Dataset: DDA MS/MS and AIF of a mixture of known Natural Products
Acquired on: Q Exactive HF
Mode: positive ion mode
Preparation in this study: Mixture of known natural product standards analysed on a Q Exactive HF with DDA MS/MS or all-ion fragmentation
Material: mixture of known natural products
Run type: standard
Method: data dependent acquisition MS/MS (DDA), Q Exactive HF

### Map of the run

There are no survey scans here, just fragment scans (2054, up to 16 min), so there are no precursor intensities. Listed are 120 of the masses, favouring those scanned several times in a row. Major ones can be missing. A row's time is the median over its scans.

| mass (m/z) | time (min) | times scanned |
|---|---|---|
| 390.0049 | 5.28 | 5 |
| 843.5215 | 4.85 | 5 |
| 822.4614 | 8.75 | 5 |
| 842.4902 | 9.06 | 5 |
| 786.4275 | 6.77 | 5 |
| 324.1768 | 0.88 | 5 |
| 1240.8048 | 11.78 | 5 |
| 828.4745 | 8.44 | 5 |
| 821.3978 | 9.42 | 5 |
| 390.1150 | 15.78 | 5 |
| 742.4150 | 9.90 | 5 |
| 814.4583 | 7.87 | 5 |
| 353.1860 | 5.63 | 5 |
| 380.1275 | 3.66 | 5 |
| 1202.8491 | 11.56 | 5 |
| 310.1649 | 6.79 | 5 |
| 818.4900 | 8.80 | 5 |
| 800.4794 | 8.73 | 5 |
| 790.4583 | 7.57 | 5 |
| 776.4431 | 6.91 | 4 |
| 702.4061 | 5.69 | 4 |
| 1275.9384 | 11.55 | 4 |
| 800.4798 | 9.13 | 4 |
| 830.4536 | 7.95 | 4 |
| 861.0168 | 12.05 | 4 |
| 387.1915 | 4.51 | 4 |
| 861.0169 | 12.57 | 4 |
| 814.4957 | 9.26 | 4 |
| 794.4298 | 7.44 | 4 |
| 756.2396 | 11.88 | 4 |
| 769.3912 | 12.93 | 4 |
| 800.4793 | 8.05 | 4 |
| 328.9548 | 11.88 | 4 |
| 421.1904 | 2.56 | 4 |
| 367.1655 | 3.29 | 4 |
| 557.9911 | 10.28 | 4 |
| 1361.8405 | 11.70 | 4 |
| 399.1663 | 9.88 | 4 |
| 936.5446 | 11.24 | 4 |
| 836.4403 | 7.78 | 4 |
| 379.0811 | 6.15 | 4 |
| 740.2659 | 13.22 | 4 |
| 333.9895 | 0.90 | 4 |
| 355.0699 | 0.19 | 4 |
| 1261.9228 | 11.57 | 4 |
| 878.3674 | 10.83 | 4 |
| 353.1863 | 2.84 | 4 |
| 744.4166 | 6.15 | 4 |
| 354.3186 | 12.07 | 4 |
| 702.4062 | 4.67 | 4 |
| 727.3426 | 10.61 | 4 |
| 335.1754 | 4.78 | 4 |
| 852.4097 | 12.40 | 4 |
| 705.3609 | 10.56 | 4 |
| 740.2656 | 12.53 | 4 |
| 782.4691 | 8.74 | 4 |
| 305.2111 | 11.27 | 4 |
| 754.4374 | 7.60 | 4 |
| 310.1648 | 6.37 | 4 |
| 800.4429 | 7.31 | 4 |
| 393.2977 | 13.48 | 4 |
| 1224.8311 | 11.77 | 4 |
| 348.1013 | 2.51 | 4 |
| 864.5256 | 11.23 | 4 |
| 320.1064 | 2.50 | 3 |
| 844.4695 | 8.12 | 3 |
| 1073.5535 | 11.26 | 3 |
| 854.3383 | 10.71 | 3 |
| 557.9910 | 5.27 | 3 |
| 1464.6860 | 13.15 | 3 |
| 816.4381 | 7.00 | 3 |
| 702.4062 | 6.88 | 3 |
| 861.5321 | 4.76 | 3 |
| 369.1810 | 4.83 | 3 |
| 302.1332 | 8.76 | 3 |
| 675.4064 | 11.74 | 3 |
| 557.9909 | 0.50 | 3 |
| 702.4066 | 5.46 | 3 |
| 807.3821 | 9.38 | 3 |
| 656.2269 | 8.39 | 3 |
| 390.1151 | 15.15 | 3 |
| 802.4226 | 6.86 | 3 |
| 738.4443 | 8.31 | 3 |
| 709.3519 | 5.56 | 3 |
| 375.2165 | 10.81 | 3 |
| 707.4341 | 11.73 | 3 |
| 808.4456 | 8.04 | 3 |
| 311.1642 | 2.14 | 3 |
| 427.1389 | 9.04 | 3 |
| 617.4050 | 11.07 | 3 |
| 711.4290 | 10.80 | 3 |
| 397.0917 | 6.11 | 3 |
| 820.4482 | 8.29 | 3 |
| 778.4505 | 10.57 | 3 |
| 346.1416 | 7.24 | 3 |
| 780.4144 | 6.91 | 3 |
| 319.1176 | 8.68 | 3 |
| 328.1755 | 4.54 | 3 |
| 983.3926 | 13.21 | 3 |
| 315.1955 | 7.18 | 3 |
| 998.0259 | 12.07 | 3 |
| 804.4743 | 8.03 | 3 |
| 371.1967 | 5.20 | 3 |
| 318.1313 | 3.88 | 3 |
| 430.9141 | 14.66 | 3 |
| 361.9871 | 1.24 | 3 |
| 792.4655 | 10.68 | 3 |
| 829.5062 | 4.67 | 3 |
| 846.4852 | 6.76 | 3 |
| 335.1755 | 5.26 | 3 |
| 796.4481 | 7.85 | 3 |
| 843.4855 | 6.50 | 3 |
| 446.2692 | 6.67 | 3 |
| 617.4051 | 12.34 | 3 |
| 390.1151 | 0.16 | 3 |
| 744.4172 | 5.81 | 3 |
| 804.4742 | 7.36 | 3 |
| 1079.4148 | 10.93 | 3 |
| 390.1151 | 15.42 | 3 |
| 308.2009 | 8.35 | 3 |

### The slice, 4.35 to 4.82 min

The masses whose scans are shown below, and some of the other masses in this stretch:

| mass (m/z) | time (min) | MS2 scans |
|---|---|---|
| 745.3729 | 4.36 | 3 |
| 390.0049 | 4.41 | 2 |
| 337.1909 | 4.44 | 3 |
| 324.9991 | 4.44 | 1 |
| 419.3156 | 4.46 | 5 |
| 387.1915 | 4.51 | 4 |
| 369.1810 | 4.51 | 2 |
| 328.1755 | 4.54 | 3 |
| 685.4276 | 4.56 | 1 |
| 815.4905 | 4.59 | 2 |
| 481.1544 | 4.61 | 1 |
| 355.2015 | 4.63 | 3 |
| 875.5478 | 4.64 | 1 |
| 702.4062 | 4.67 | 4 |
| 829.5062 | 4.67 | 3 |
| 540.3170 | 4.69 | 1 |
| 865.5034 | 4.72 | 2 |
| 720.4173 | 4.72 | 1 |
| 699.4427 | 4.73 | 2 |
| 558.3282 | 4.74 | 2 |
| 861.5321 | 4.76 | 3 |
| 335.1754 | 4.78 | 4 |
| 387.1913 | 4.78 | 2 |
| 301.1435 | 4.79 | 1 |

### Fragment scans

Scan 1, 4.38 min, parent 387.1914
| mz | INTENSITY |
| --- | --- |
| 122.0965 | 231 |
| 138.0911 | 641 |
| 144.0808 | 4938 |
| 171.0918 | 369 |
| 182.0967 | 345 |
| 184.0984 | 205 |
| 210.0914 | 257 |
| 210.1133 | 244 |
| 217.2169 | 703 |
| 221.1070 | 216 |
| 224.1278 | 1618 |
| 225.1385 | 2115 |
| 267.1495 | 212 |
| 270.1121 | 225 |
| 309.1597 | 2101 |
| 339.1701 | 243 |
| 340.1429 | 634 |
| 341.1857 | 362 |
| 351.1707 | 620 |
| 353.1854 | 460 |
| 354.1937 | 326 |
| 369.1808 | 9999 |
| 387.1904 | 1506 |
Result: Likely formula C21H26N2O5 ([M+H]+, ion C21H27N2O5+).
Peak formulas, by exact mass:
  m/z 387.1904 C21H27N2O5+ precursor
  m/z 369.1808 C21H25N2O4+
  m/z 351.1707 C21H23N2O3+
  m/z 309.1597 C19H21N2O2+
  m/z 225.1385 C15H17N2+
  m/z 224.1278 C12H18NO3+
  m/z 144.0808 C10H10N+
  m/z 138.0911 C8H12NO+

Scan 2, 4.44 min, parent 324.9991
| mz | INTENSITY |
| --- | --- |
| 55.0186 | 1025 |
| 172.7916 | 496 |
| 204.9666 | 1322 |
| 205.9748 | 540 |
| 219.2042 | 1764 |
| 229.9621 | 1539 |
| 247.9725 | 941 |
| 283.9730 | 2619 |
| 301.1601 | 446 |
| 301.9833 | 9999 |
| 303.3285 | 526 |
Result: Likely inorganic or metal-containing ion.

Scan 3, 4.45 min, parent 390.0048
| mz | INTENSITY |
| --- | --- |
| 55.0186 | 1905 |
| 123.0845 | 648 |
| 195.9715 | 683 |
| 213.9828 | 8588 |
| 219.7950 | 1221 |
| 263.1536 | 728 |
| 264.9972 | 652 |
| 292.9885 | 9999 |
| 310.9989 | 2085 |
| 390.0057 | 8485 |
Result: Ranked ion formulas (unconfirmed): C11H8N3O13+, score 0.10.

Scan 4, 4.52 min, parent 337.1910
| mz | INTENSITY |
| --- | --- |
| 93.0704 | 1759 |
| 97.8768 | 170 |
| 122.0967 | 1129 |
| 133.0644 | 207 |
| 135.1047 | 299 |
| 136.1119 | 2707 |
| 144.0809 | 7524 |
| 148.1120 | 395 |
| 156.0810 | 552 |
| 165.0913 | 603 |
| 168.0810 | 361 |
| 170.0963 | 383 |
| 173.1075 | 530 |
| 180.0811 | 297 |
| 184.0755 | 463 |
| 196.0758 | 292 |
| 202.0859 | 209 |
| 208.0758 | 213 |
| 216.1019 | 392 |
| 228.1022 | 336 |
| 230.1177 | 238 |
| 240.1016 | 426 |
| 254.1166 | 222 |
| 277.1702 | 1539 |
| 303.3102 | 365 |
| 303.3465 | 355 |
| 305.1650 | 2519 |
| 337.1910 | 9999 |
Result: The ion is C21H25N2O2+. Class: Ibogan-type alkaloids.
Peak formulas, by exact mass:
  m/z 337.1910 C21H25N2O2+ precursor
  m/z 305.1650 C20H21N2O+
  m/z 277.1702 C19H21N2+
  m/z 240.1016 C15H14NO2+
  m/z 228.1022 C14H14NO2+
  m/z 216.1019 C13H14NO2+
  m/z 184.0755 C12H10NO+
  m/z 173.1075 C11H13N2+
  m/z 170.0963 C12H12N+
  m/z 168.0810 C12H10N+
  m/z 165.0913 C10H13O2+
  m/z 156.0810 C11H10N+
  m/z 148.1120 C10H14N+
  m/z 144.0809 C10H10N+
  m/z 136.1119 C9H14N+
  m/z 122.0967 C8H12N+
  m/z 93.0704 C7H9+

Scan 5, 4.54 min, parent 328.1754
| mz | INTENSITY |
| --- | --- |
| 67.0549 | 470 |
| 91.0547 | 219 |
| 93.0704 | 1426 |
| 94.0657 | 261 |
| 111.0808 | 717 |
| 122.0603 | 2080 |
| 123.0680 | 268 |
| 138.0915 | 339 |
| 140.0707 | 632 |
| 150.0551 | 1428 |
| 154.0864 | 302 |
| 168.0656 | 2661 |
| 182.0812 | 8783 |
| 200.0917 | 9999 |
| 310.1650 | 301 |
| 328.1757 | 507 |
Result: Tentatively COC(=O)C1(C(O)C2C=CCCC2)NC(=O)C(CCO)C1(C)O (C16H25NO6, [M+H]+). Class: Carboxylic acids and derivatives.
Peak formulas, by exact mass:
  m/z 328.1757 C16H26NO6+ precursor
  m/z 200.0917 C9H14NO4+
  m/z 182.0812 C9H12NO3+
  m/z 168.0656 C8H10NO3+
  m/z 150.0551 C8H8NO2+
  m/z 140.0707 C7H10NO2+
  m/z 122.0603 C7H8NO+
  m/z 111.0808 C7H11O+
  m/z 93.0704 C7H9+
  m/z 67.0549 C5H7+
Possible structures for C16H25NO6 [M+H]+ (probability):
  COC(=O)C1(C(O)C2C=CCCC2)NC(=O)C(CCO)C1(C)O: 53%
  none of these: 47%

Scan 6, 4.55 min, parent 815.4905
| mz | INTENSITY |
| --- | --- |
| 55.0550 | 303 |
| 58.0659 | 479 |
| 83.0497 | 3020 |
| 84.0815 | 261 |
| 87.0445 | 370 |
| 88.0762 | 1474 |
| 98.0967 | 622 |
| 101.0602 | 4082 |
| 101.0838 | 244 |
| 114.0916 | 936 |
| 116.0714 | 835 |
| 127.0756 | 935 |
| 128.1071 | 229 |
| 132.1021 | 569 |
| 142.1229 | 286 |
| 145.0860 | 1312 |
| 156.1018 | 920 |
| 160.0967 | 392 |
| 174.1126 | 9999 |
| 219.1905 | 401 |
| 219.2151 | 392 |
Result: Tentatively COC1C(O)CC(=O)OC(C)CC=CC=CC(OC2CCC(N)C(C)O2)C(C)CC(CC=O)C1OC1OC(C)C(OC2CC(C)(O)C(O)C(C)O2)C(N(C)C)C1O (C41H70N2O14, [M+H]+). Class: Organooxygen compounds.
Peak formulas, by exact mass:
  m/z 174.1126 C8H16NO3+
  m/z 156.1018 C8H14NO2+
  m/z 145.0860 C7H13O3+
  m/z 132.1021 C6H14NO2+
  m/z 127.0756 C7H11O2+
  m/z 116.0714 C5H10NO2+
  m/z 114.0916 C6H12NO+
  m/z 101.0602 C5H9O2+
  m/z 98.0967 C6H12N+
  m/z 88.0762 C4H10NO+
  m/z 83.0497 C5H7O+
  m/z 58.0659 C3H8N+
Possible structures for C41H70N2O14 [M+H]+ (probability):
  COC1C(O)CC(=O)OC(C)CC=CC=CC(OC2CCC(N)C(C)O2)C(C)CC(CC=O)C1OC1OC(C)C(OC2CC(C)(O)C(O)C(C)O2)C(N(C)C)C1O: 60%
  none of these: 40%

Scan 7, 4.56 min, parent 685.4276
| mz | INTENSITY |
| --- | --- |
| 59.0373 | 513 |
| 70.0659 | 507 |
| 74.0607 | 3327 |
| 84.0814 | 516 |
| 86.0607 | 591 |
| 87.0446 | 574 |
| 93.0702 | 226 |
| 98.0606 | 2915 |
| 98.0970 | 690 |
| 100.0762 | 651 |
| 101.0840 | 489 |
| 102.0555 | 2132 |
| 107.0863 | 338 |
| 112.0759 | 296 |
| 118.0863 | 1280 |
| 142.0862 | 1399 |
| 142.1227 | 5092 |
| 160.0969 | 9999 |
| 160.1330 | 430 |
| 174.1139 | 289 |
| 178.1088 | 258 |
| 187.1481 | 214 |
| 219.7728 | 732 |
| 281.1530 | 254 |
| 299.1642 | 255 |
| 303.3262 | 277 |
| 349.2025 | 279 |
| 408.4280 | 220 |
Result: Tentative composition C35H61N2O11+.
Peak formulas, by exact mass:
  m/z 160.1330 C8H18NO2+
  m/z 160.0969 C7H14NO3+
  m/z 142.1227 C8H16NO+
  m/z 142.0862 C7H12NO2+
  m/z 118.0863 C5H12NO2+
  m/z 102.0555 C4H8NO2+
  m/z 100.0762 C5H10NO+
  m/z 98.0970 C6H12N+
  m/z 98.0606 C5H8NO+
  m/z 87.0446 C4H7O2+
  m/z 86.0607 C4H8NO+
  m/z 84.0814 C5H10N+
  m/z 74.0607 C3H8NO+
  m/z 70.0659 C4H8N+

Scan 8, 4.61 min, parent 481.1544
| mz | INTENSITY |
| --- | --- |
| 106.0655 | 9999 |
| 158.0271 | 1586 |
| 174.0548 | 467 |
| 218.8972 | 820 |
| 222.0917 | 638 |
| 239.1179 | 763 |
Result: [M+H]+ of C24H24N4O5S; probably CC1=C(C(=O)O)N2C(=O)C(NC(=O)C(NC(=O)C(N)c3ccccc3)c3ccccc3)C2SC1 or a near isomer. Class: Lactams.
Peak formulas, by exact mass:
  m/z 174.0548 C10H8NO2+
  m/z 158.0271 C6H8NO2S+
  m/z 106.0655 C7H8N+

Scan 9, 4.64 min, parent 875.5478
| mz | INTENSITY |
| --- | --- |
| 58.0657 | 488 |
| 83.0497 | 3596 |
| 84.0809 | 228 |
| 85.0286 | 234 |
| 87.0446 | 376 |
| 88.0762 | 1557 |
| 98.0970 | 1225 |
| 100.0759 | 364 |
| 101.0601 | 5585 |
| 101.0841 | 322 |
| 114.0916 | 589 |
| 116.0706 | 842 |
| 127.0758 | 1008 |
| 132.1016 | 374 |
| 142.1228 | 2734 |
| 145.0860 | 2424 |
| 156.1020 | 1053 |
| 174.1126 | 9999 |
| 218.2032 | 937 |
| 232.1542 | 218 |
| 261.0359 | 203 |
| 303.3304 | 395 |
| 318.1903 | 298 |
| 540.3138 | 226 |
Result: Small ions: 174.1126 C8H16NO3+, 156.1020 C8H14NO2+, 145.0860 C7H13O3+, 142.1228 C8H16NO+, 127.0758 C7H11O2+, 116.0706 C5H10NO2+, 114.0916 C6H12NO+, 101.0601 C5H9O2+, 98.0970 C6H12N+, 88.0762 C4H10NO+, 83.0497 C5H7O+.

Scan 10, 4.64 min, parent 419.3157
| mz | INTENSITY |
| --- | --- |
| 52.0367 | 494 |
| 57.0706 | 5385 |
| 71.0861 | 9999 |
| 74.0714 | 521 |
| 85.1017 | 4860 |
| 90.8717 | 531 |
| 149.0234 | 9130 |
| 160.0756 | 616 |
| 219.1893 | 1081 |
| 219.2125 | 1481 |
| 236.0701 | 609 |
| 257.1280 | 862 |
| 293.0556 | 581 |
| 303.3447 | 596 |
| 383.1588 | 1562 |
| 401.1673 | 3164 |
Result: Tentative composition C26H43O4+. The call may need more than this one scan.
Peak formulas, by exact mass:
  m/z 149.0234 C8H5O3+
  m/z 85.1017 C6H13+
  m/z 71.0861 C5H11+
  m/z 57.0706 C4H9+

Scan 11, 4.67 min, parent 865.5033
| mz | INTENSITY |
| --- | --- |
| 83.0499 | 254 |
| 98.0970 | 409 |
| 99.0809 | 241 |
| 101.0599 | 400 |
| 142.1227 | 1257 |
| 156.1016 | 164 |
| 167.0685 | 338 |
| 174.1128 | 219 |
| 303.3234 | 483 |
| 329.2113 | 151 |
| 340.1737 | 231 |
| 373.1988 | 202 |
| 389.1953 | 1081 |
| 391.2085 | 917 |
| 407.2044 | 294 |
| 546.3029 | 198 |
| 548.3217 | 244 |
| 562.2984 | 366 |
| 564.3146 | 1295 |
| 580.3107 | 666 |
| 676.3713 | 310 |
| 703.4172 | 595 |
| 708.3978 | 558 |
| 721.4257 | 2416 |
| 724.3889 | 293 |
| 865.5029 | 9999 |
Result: Formula C43H74N2O14, ion [M+Na]+. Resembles Spiramycin (OC1(C)CC(OC2C(C)OC(OC3C(CC=O)CC(C)C(OC4CCC(N(C)C)C(C)O4)C=CC=CCC(C)OC(=O)CC(O)C3OC)C(O)C2N(C)C)OC(C)C1O) but not peak for peak; possibly an isomer. Belongs to Organic oxygen compounds / Organooxygen compounds.
Peak formulas, by exact mass:
  m/z 865.5029 C43H74N2NaO14+ precursor
  m/z 721.4257 C36H62N2NaO11+
  m/z 564.3146 C28H47NNaO9+
  m/z 562.2984 C28H45NNaO9+
  m/z 548.3217 C30H46NO8+
  m/z 407.2044 C20H32NaO7+
  m/z 389.1953 C22H29O6+
  m/z 174.1128 C8H16NO3+
  m/z 142.1227 C8H16NO+
  m/z 101.0599 C5H9O2+
  m/z 98.0970 C6H12N+
  m/z 83.0499 C5H7O+

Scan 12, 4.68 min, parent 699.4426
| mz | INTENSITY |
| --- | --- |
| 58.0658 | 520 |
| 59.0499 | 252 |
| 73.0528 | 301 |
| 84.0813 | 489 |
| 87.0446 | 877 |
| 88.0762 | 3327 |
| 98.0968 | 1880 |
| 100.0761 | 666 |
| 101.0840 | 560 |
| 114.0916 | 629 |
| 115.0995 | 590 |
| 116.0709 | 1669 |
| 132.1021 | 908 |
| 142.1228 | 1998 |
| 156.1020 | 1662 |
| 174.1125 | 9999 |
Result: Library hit: COC1C(O)CC(=O)OC(C)CC=CC=CC(OC2CCC(N(C)C)C(C)O2)C(C)CC(CC=O)C1OC1OC(C)C(O)C(N(C)C)C1O; C36H62N2O11; [M+H]+.
Peak formulas, by exact mass:
  m/z 174.1125 C8H16NO3+ (*C1OC(C)C(O)C(N(C)C)C1O)
  m/z 156.1020 C8H14NO2+
  m/z 142.1228 C8H16NO+ (*C1CCC(N(C)C)C(C)O1)
  m/z 132.1021 C6H14NO2+
  m/z 116.0709 C5H10NO2+
  m/z 114.0916 C6H12NO+
  m/z 100.0761 C5H10NO+
  m/z 98.0968 C6H12N+
  m/z 88.0762 C4H10NO+
  m/z 84.0813 C5H10N+

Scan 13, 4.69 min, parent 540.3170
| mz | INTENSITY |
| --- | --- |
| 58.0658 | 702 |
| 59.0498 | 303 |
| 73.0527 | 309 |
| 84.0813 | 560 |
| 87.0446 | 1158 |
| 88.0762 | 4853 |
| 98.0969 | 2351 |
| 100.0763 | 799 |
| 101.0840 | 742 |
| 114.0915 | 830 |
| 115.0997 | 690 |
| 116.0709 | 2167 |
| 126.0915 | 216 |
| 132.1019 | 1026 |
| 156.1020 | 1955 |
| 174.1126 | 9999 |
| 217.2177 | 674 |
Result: The ion is C28H46NO9+. Class: Organooxygen compounds.
Peak formulas, by exact mass:
  m/z 174.1126 C8H16NO3+
  m/z 156.1020 C8H14NO2+
  m/z 132.1019 C6H14NO2+
  m/z 116.0709 C5H10NO2+
  m/z 114.0915 C6H12NO+
  m/z 100.0763 C5H10NO+
  m/z 98.0969 C6H12N+
  m/z 88.0762 C4H10NO+
  m/z 87.0446 C4H7O2+
  m/z 84.0813 C5H10N+
  m/z 58.0658 C3H8N+

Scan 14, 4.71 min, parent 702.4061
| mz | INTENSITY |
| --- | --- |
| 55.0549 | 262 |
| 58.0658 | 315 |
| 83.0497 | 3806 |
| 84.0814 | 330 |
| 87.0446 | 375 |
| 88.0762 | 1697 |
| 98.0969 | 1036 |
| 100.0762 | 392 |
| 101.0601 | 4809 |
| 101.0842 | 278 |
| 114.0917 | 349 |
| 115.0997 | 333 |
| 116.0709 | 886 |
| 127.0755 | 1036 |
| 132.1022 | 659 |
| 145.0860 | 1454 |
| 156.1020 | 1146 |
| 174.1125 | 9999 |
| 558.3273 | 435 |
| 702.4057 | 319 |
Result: Tentatively Turimycin, COC1C(O)CC(=O)OC(C)CC=CC=CC(O)C(C)CC(CC=O)C1OC1OC(C)C(OC2CC(C)(O)C(O)C(C)O2)C(N(C)C)C1O or a related isomer (C35H59NO13, [M+H]+). Class: Organooxygen compounds.
Peak formulas, by exact mass:
  m/z 702.4057 C35H60NO13+ precursor
  m/z 558.3273 C28H48NO10+
  m/z 174.1125 C8H16NO3+
  m/z 156.1020 C8H14NO2+
  m/z 145.0860 C7H13O3+
  m/z 132.1022 C6H14NO2+
  m/z 127.0755 C7H11O2+
  m/z 116.0709 C5H10NO2+
  m/z 101.0601 C5H9O2+
  m/z 98.0969 C6H12N+
  m/z 88.0762 C4H10NO+
  m/z 83.0497 C5H7O+
Possible structures for C35H59NO13 [M+H]+ (probability):
  Turimycin, COC1C(O)CC(=O)OC(C)CC=CC=CC(O)C(C)CC(CC=O)C1OC1OC(C)C(OC2CC(C)(O)C(O)C(C)O2)C(N(C)C)C1O: 46%
  none of these: 54%

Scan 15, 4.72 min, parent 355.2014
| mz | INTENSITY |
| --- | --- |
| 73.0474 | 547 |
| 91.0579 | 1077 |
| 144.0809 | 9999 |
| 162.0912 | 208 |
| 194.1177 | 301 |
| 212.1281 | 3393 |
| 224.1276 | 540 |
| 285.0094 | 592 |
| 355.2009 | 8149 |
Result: [M+H]+ of Yohimbine (C21H26N2O3); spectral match. COC(=O)C1C(O)CCC2CN3CCc4c([nH]c5ccccc45)C3CC21. Compound class: Alkaloids and derivatives / Yohimbine alkaloids.
Peak formulas, by exact mass:
  m/z 355.2009 C21H27N2O3+ precursor
  m/z 224.1276 C12H18NO3+
  m/z 212.1281 C11H18NO3+
  m/z 194.1177 C11H16NO2+
  m/z 162.0912 C10H12NO+
  m/z 144.0809 C10H10N+

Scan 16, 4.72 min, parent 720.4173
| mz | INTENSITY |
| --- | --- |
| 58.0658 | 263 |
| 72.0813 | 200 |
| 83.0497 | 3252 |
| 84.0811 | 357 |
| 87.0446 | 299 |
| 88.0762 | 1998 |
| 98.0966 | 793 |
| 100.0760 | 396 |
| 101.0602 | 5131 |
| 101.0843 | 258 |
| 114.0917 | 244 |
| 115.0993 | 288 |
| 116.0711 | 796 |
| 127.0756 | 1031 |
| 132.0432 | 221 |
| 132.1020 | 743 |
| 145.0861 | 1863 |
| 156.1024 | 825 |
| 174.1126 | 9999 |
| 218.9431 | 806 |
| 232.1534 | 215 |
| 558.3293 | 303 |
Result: Likely formula C35H61NO14 ([M+H]+, ion C35H62NO14+).
Peak formulas, by exact mass:
  m/z 174.1126 C8H16NO3+
  m/z 156.1024 C8H14NO2+
  m/z 145.0861 C7H13O3+
  m/z 132.1020 C6H14NO2+
  m/z 127.0756 C7H11O2+
  m/z 116.0711 C5H10NO2+
  m/z 101.0602 C5H9O2+
  m/z 98.0966 C6H12N+
  m/z 88.0762 C4H10NO+
  m/z 83.0497 C5H7O+

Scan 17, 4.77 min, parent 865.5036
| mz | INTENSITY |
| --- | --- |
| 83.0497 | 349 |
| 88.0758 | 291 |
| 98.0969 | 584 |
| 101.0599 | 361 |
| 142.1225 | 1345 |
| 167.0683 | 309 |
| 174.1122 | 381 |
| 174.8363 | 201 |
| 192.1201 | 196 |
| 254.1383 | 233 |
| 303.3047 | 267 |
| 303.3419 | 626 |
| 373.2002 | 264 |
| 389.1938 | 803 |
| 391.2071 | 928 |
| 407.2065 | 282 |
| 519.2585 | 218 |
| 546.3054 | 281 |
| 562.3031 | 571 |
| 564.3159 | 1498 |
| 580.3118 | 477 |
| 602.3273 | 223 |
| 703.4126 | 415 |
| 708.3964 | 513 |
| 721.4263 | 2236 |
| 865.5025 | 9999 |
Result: Formula C43H74N2O14, ion [M+Na]+. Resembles Spiramycin (COC1C(O)CC(=O)OC(C)CC=CC=CC(OC2CCC(N(C)C)C(C)O2)C(C)CC(CC=O)C1OC1OC(C)C(OC2CC(C)(O)C(O)C(C)O2)C(N(C)C)C1O) but not peak for peak; possibly an isomer. Compound class: Organic oxygen compounds / Organooxygen compounds.
Peak formulas, by exact mass:
  m/z 865.5025 C43H74N2NaO14+ precursor
  m/z 580.3118 C30H46NO10+
  m/z 562.3031 C30H44NO9+
  m/z 407.2065 C22H31O7+
  m/z 389.1938 C20H30NaO6+
  m/z 254.1383 C13H20NO4+
  m/z 174.1122 C8H16NO3+
  m/z 142.1225 C8H16NO+
  m/z 101.0599 C5H9O2+
  m/z 98.0969 C6H12N+
  m/z 88.0758 C4H10NO+
  m/z 83.0497 C5H7O+

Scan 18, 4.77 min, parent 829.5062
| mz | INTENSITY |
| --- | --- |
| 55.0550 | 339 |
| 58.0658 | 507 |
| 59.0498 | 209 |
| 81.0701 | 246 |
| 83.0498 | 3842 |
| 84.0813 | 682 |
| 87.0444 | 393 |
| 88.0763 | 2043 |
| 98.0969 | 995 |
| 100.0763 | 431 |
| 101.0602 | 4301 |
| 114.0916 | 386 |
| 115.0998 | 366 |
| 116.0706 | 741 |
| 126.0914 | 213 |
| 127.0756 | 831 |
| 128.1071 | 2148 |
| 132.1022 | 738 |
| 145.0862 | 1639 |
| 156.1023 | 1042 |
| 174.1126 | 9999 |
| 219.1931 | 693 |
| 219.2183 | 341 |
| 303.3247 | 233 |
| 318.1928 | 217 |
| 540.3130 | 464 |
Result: Likely formula C42H72N2O14 ([M+H]+, ion C42H73N2O14+). Class: Organooxygen compounds.
Peak formulas, by exact mass:
  m/z 174.1126 C8H16NO3+
  m/z 156.1023 C8H14NO2+
  m/z 145.0862 C7H13O3+
  m/z 132.1022 C6H14NO2+
  m/z 128.1071 C7H14NO+
  m/z 127.0756 C7H11O2+
  m/z 116.0706 C5H10NO2+
  m/z 101.0602 C5H9O2+
  m/z 100.0763 C5H10NO+
  m/z 98.0969 C6H12N+
  m/z 88.0763 C4H10NO+
  m/z 84.0813 C5H10N+
  m/z 83.0498 C5H7O+
  m/z 58.0658 C3H8N+
Possible structures for C42H72N2O14 [M+H]+ (probability):
  CC1CC=CC=CC(OC2CCC(N(C)C)C(C)O2)C(C)CC(CC=O)C(OC2OC(C)C(OC3CC(C)(O)C(O)C(C)O3)C(N(C)C)C2O)C(O)C(O)CC(=O)O1 (in silico): 8%
  CNC1CCC(OC2C=CC=CCC(C)OC(=O)CC(O)C(OC)C(OC3OC(C)C(OC4CC(C)(O)C(O)C(C)O4)C(N(C)C)C3O)C(CC=O)CC2C)OC1C (in silico): 6%
  none of these: 86%

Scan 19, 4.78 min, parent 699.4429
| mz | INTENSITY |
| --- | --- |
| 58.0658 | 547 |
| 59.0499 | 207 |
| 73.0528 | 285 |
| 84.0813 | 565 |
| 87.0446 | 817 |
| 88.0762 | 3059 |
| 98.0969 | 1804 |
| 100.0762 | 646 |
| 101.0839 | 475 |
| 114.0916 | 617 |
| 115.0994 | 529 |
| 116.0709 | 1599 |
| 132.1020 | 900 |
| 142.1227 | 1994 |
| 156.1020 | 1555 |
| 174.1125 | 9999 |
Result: [M+H]+ of C36H62N2O11; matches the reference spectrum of COC1C(O)CC(=O)OC(C)CC=CC=CC(OC2CCC(N(C)C)C(C)O2)C(C)CC(CC=O)C1OC1OC(C)C(O)C(N(C)C)C1O. Regioisomers cannot be ruled out by MS2.
Peak formulas, by exact mass:
  m/z 174.1125 C8H16NO3+ (*C1OC(C)C(O)C(N(C)C)C1O)
  m/z 156.1020 C8H14NO2+
  m/z 142.1227 C8H16NO+ (*C1CCC(N(C)C)C(C)O1)
  m/z 132.1020 C6H14NO2+
  m/z 116.0709 C5H10NO2+
  m/z 114.0916 C6H12NO+
  m/z 100.0762 C5H10NO+
  m/z 98.0969 C6H12N+
  m/z 88.0762 C4H10NO+
  m/z 84.0813 C5H10N+

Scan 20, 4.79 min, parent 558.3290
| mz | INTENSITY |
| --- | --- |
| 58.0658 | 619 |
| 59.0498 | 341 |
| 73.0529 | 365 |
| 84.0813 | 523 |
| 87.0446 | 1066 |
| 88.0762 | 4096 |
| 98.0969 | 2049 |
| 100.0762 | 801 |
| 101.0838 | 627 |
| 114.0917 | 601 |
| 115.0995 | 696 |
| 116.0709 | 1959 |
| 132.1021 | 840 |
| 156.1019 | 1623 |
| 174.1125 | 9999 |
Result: The ion is C28H48NO10+. Class: Organooxygen compounds.
Peak formulas, by exact mass:
  m/z 174.1125 C8H16NO3+
  m/z 156.1019 C8H14NO2+
  m/z 132.1021 C6H14NO2+
  m/z 116.0709 C5H10NO2+
  m/z 114.0917 C6H12NO+
  m/z 100.0762 C5H10NO+
  m/z 98.0969 C6H12N+
  m/z 88.0762 C4H10NO+
  m/z 87.0446 C4H7O2+
  m/z 84.0813 C5H10N+
  m/z 58.0658 C3H8N+

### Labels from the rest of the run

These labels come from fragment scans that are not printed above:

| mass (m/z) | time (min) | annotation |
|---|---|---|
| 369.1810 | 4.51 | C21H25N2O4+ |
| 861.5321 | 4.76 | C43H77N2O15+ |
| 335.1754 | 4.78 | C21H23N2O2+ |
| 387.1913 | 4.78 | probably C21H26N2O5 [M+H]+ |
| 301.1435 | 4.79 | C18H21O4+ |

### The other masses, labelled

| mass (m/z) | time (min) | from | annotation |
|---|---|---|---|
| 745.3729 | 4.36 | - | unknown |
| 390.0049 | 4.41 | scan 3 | unknown |
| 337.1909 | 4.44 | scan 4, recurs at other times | C21H25N2O2+ (perhaps background, or a peak's tail) |
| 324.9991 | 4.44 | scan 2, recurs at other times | probably an inorganic or metal-containing ion (perhaps background, or a peak's tail) |
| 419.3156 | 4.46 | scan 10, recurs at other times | tentatively C26H43O4+ (perhaps background, or a peak's tail) |
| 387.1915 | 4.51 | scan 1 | probably C21H26N2O5 [M+H]+ |
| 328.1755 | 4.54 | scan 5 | tentatively COC(=O)C1(C(O)C2C=CCCC2)NC(=O)C(CCO)C1(C)O, C16H25NO6 [M+H]+ |
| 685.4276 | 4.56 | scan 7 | tentatively C35H61N2O11+ |
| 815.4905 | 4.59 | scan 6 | tentatively COC1C(O)CC(=O)OC(C)CC=CC=CC(OC2CCC(N)C(C)O2)C(C)CC(CC=O)C1OC1OC(C)C(OC2CC(C)(O)C(O)C(C)O2)C(N(C)C)C1O, C41H70N2O14 [M+H]+ |
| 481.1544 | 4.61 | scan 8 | likely CC1=C(C(=O)O)N2C(=O)C(NC(=O)C(NC(=O)C(N)c3ccccc3)c3ccccc3)C2SC1 or an isomer, C24H24N4O5S [M+H]+ |
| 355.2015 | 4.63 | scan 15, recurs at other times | putatively Yohimbine, C21H26N2O3 [M+H]+ (perhaps background, or a peak's tail) |
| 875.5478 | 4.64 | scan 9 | unknown |
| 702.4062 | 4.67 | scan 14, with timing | tentatively Turimycin or an isomer, C35H59NO13 [M+H]+, though it may just be [M+H-H2O]+ of the molecule that gives 720.4173 (C35H61NO14) |
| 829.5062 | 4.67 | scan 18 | probably C42H72N2O14 [M+H]+ |
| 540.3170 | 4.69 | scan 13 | C28H46NO9+ |
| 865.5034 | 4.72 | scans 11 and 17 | tentatively Spiramycin or an isomer, C43H74N2O14 [M+Na]+ |
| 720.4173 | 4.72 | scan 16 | probably C35H61NO14 [M+H]+ |
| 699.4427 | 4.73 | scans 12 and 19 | putatively COC1C(O)CC(=O)OC(C)CC=CC=CC(OC2CCC(N(C)C)C(C)O2)C(C)CC(CC=O)C1OC1OC(C)C(O)C(N(C)C)C1O, C36H62N2O11 [M+H]+ |
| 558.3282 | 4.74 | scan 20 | C28H48NO10+ |